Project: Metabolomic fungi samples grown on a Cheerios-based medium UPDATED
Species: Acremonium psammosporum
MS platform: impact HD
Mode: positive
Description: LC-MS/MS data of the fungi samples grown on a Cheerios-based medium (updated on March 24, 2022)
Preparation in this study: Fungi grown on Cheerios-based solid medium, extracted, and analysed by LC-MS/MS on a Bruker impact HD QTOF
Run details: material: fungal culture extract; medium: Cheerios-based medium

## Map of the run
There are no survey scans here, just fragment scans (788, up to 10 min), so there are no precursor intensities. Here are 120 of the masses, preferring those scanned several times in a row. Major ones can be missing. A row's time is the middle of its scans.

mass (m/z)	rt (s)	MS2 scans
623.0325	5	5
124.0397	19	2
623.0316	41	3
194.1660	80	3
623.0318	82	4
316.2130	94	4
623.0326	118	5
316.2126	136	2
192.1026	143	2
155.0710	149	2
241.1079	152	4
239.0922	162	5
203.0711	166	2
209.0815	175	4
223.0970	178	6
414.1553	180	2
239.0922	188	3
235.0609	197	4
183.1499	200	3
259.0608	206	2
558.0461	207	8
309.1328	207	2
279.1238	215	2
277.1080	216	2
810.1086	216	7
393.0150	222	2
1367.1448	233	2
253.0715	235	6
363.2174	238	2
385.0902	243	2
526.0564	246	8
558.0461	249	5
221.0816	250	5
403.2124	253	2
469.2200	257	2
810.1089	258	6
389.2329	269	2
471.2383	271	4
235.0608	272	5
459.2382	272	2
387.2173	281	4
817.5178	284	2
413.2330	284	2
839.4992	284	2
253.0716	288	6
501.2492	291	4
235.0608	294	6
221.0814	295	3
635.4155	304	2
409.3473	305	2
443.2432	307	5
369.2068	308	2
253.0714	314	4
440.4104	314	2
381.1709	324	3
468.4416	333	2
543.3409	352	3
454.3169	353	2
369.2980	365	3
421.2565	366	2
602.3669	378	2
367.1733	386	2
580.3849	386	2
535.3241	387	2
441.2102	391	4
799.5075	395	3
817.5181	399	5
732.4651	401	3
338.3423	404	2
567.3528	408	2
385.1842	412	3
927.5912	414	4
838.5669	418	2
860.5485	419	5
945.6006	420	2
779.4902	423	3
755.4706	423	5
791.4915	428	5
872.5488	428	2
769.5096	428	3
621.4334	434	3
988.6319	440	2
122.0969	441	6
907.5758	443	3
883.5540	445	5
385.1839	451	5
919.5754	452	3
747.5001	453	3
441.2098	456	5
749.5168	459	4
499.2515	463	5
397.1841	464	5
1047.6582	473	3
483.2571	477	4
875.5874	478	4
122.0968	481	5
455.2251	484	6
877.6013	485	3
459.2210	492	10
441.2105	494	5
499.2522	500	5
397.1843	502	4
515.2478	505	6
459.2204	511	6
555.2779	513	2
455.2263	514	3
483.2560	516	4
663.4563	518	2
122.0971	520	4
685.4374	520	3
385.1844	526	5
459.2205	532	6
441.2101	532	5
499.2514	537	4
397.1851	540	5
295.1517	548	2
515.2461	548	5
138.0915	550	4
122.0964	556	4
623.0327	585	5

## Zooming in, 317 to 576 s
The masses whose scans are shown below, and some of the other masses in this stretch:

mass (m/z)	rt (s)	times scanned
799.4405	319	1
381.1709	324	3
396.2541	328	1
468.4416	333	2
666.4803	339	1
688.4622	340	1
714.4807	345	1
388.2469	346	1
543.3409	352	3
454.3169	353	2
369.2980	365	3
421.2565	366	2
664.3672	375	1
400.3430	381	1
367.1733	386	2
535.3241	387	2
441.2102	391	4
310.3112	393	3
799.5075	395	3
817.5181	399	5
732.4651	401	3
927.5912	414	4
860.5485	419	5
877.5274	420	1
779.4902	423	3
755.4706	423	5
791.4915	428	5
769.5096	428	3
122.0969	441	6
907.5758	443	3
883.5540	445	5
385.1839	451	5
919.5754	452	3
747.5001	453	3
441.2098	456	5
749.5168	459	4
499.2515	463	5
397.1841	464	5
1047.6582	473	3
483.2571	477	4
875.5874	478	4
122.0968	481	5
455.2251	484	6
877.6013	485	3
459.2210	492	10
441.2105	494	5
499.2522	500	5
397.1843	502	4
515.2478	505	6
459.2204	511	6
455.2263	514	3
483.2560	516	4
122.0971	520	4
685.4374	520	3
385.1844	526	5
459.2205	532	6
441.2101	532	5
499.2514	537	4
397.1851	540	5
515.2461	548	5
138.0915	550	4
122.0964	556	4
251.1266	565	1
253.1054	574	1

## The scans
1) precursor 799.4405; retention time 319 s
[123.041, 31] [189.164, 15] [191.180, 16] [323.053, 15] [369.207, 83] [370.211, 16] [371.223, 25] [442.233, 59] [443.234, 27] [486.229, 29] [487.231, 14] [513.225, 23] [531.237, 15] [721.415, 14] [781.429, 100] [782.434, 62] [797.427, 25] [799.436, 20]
Peaks explained: 371.223 C23H31O4+, 369.207 C23H29O4+, 191.180 C14H23+. Ion formula C48H63O10+; adduct and structure open.

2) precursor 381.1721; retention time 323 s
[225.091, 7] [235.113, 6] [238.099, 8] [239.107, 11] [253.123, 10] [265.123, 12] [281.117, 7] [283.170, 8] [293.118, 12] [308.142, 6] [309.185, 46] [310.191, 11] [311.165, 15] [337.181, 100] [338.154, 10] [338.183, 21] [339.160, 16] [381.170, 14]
Reads as calcium adduct ion (CaC16H34O5Cl+).

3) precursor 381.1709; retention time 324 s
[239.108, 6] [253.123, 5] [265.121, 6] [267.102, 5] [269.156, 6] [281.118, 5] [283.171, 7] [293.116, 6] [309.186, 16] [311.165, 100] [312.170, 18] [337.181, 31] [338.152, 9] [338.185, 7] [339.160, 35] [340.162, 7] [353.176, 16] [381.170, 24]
Reads as metal adduct ion.

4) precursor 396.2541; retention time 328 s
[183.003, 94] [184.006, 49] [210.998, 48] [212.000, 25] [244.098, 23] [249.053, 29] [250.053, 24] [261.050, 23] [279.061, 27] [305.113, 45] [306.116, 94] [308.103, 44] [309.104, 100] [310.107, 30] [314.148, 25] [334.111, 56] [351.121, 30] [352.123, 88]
Ion formula C25H34NO3+; adduct and structure open. A better scan would help confirm this. Much of the strong signal is not assigned to this ion.

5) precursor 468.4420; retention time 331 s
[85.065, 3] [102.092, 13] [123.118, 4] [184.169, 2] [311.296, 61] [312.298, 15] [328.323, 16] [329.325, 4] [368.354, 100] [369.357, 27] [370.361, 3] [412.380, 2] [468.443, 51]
Assigned product ions: 368.354 C23H46NO2+, 328.323 C20H42NO2+, 311.296 C20H39O2+. Tentatively CCCCCCCCCCCCCCCCCC(=O)OCCN1C(C)(C)CC(O)CC1(C)C or a related isomer (C29H57NO3, [M+H]+).

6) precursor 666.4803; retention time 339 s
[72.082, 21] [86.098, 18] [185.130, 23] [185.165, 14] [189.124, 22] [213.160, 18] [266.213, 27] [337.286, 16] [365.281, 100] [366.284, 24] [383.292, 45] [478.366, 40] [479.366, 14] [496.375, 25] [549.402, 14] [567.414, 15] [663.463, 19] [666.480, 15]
Peaks explained: 478.366 C27H48N3O4+, 383.292 C21H39N2O4+, 365.281 C21H37N2O3+. Ion C35H64N5O7+, likely [M+H]+ of C35H63N5O7; structure open.
Structure candidates for C35H63N5O7 [M+H]+, most likely first:
0.15 Scopularide D, CCCCCCC(C)CC(C)C1CC(=O)NCC(=O)NC(C(C)C)C(=O)NC(CC(C)C)C(=O)NC(C)C(=O)NC(C(C)C)C(=O)O1
0.03 CCCCCCCCCCCC1CC(=O)NCC(=O)NC(C(C)C)C(=O)NC(CC(C)C)C(=O)NC(C)C(=O)NC(C(C)C)C(=O)O1 (in silico)
0.82 other

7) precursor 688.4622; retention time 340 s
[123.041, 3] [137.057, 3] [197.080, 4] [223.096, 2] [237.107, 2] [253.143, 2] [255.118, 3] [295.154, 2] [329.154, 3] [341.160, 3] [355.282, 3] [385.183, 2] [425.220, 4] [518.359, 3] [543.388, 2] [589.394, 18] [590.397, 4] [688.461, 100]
Appears at about the same time as scan 6, and the two masses fit one molecule, C35H63N5O7, as [M+H]+ there and [M+Na]+ here. That would make the ion C35H63N5NaO7+.
Structure candidates for C35H63N5O7 [M+Na]+, most likely first:
0.10 CCCCCCCC(C)CC(C)C1OC(=O)C(C)NC(=O)C(C)NC(=O)C(CC(C)C)NC(=O)C(C(C)C)NC(=O)CNC(=O)C1C (in silico)
0.06 CC(C)CCCCC(C)(C)CCCC1CC(=O)NCC(=O)NC(C(C)C)C(=O)NC(CC(C)C)C(=O)NC(C)C(=O)NC(C)C(=O)O1
0.84 other

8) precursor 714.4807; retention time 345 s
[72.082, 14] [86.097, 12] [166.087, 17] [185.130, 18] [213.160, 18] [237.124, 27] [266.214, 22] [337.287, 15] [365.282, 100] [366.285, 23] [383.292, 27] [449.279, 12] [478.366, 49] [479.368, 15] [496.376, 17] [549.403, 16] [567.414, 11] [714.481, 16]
Fragment formulas: 478.366 C27H48N3O4+, 383.292 C21H39N2O4+, 365.282 C21H37N2O3+, 237.124 C12H17N2O3+, 213.160 C11H21N2O2+, 185.130 C9H17N2O2+. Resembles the [M+H]+ spectrum of Scopularide b (CCCCCCCCC(C)C1CC(=O)NCC(=O)NC(C(C)C)C(=O)NC(CC(C)C)C(=O)NC(C)C(=O)NC(Cc2ccccc2)C(=O)O1, m/z 700.4644); the precursor differs by +CH2. Ion C39H64N5O7+, neutral C39H63N5O7. Suggests one more CH2 (methylated form or homolog). The scaffold is a hypothesis.

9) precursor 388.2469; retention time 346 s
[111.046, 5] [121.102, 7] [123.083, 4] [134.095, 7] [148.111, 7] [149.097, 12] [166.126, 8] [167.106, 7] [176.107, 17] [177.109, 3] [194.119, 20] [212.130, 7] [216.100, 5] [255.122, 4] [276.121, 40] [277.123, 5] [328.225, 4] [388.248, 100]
Ion formula C21H35NNaO4+; adduct and structure open. Another ion of the same compound would help confirm this.

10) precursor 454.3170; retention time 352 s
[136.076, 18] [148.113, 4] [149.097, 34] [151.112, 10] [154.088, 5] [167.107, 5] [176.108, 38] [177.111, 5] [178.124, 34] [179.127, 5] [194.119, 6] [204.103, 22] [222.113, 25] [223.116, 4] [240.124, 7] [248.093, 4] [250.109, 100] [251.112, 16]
Best ion formula, uncertain: C25H44NO6+. Another ion of the same compound would help confirm this.

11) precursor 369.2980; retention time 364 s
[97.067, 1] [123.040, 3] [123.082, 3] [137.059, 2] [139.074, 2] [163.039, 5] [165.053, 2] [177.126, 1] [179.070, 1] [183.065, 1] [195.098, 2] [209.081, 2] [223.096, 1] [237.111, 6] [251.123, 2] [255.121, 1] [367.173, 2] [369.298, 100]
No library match. Formula: undetermined.

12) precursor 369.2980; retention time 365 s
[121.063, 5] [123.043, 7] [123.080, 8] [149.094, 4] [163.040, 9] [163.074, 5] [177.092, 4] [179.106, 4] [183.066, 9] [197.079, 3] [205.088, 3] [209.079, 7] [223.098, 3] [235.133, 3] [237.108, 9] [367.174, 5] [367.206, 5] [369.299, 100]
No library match. Formula: undetermined.

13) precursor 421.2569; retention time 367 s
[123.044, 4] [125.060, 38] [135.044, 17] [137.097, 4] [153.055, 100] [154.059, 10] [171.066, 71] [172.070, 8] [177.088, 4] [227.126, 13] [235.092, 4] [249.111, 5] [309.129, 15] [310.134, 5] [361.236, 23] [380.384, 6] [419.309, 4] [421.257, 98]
Best ion formula, uncertain: C22H38NaO6+.

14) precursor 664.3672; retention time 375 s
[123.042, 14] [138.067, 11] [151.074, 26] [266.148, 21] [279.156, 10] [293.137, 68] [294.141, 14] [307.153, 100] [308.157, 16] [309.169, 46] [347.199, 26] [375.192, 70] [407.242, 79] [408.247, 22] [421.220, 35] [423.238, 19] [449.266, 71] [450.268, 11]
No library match. Formula: undetermined. Small ions: 138.067 C6H8N3O+.

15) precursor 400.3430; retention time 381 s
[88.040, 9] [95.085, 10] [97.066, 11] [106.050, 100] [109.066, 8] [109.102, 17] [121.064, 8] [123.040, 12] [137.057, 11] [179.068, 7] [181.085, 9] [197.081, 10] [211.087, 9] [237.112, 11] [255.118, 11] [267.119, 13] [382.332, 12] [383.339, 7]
Peaks explained: 382.332 C23H44NO3+, 109.102 C8H13+, 106.050 C3H8NO3+. Ion formula C23H46NO4+; adduct and structure open.

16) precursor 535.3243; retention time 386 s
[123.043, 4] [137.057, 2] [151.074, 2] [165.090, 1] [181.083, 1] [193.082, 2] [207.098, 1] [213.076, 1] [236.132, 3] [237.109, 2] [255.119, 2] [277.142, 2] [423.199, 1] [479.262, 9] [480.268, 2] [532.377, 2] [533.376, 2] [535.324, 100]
Best ion formula, uncertain: C28H48NaO8+. Another ion of the same compound would help confirm this.

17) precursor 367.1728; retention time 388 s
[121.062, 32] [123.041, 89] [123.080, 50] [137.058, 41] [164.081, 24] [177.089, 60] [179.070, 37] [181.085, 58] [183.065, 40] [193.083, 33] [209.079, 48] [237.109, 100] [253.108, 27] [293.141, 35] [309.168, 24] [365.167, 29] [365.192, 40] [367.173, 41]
Best ion formula, uncertain: C17H28NaO7+. The call may need more than this one scan.

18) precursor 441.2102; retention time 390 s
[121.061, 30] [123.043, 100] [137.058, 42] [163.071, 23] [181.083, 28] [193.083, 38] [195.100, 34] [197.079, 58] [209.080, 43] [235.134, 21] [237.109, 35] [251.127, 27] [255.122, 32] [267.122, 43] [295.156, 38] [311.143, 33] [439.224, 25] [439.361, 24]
Ion C20H34NaO9+, likely [M+Na]+ of C20H34O9; structure open. A better scan would help confirm this.

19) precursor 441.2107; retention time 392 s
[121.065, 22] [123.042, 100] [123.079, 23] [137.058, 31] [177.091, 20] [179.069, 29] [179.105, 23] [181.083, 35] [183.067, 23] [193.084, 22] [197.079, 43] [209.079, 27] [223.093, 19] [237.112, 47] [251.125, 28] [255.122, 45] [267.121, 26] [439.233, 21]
Ion C20H34NaO9+, likely [M+Na]+ of C20H34O9; structure open. A better scan would help confirm this.

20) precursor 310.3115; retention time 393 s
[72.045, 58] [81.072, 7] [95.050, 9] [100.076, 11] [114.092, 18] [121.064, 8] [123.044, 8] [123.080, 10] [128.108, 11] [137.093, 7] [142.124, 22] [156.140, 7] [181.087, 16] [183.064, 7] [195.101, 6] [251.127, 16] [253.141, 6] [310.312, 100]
Fragments: 128.108 C7H14NO+, 114.092 C6H12NO+, 100.076 C5H10NO+, 72.045 C3H6NO+. Best ion formula, uncertain: C20H40NO+.

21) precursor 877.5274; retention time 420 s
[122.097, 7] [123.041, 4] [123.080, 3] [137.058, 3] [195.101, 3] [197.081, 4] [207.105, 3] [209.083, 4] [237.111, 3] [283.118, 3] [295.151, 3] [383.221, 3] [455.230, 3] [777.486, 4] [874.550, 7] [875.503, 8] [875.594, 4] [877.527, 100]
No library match. Formula: undetermined. Small ions: 123.080 C8H11O+, 122.097 C8H12N+.

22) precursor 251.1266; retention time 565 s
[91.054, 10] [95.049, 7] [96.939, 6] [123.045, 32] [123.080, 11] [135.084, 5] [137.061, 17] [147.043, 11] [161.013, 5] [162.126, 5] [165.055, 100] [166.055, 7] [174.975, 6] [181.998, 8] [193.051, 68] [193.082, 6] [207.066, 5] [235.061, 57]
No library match. Formula: undetermined. Small ions: 91.054 C7H7+.

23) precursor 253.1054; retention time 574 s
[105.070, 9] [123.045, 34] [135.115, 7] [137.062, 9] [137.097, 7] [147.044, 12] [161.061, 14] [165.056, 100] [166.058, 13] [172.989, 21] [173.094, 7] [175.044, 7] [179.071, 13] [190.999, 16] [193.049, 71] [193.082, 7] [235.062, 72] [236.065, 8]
Best ion formula, uncertain: C11H18NaO5+. The call may need more than this one scan. Much of the strong signal is not assigned to this ion.

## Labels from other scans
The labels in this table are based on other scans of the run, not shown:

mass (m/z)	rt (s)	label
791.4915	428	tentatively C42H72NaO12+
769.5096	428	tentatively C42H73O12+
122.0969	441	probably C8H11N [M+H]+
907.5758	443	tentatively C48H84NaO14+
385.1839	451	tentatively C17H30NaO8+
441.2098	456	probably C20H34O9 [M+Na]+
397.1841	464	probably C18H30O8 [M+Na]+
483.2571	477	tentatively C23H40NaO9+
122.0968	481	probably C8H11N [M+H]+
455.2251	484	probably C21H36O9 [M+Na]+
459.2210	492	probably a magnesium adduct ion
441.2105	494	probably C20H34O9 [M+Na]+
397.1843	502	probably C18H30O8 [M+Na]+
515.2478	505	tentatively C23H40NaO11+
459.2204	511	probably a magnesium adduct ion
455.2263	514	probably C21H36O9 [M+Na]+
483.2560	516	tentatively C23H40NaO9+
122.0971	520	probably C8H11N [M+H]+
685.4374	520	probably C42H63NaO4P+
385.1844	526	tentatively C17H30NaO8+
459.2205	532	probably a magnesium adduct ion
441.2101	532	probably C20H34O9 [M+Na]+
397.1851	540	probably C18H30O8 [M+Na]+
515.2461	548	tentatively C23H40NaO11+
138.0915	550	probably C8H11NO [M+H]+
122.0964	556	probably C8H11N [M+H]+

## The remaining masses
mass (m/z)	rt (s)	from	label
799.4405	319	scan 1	probably C48H63O10+
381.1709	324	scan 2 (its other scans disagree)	probably a calcium adduct ion
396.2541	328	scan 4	probably C25H34NO3+ (the spectrum may be mixed)
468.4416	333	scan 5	tentatively CCCCCCCCCCCCCCCCCC(=O)OCCN1C(C)(C)CC(O)CC1(C)C or an isomer, C29H57NO3 [M+H]+, usually a lab contaminant
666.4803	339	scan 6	probably C35H63N5O7 [M+H]+
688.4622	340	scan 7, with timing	probably [M+Na]+ of the molecule that gives 666.4803 (C35H63N5O7)
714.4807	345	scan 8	probably C39H63N5O7 [M+H]+
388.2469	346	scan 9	probably C21H35NNaO4+
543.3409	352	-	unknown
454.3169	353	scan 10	tentatively C25H44NO6+
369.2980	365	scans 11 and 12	unknown
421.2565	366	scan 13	tentatively C22H38NaO6+
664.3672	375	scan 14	unknown
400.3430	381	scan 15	C23H46NO4+
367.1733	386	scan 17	tentatively C17H28NaO7+
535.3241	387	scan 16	tentatively C28H48NaO8+
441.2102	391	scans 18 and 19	probably C20H34O9 [M+Na]+
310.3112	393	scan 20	tentatively C20H40NO+
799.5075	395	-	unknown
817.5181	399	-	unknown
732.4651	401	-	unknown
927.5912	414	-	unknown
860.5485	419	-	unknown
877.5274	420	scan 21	unknown
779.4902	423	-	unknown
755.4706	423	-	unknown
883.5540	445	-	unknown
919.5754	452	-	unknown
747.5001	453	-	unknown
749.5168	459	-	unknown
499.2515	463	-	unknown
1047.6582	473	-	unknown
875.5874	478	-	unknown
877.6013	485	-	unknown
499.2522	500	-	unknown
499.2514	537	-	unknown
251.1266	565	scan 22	unknown
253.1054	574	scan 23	tentatively C11H18NaO5+ (the spectrum may be mixed)

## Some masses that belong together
- At 339 s, 2 masses probably come from one molecule, C35H63N5O7: 666.4803 [M+H]+ and 688.4622 [M+Na]+.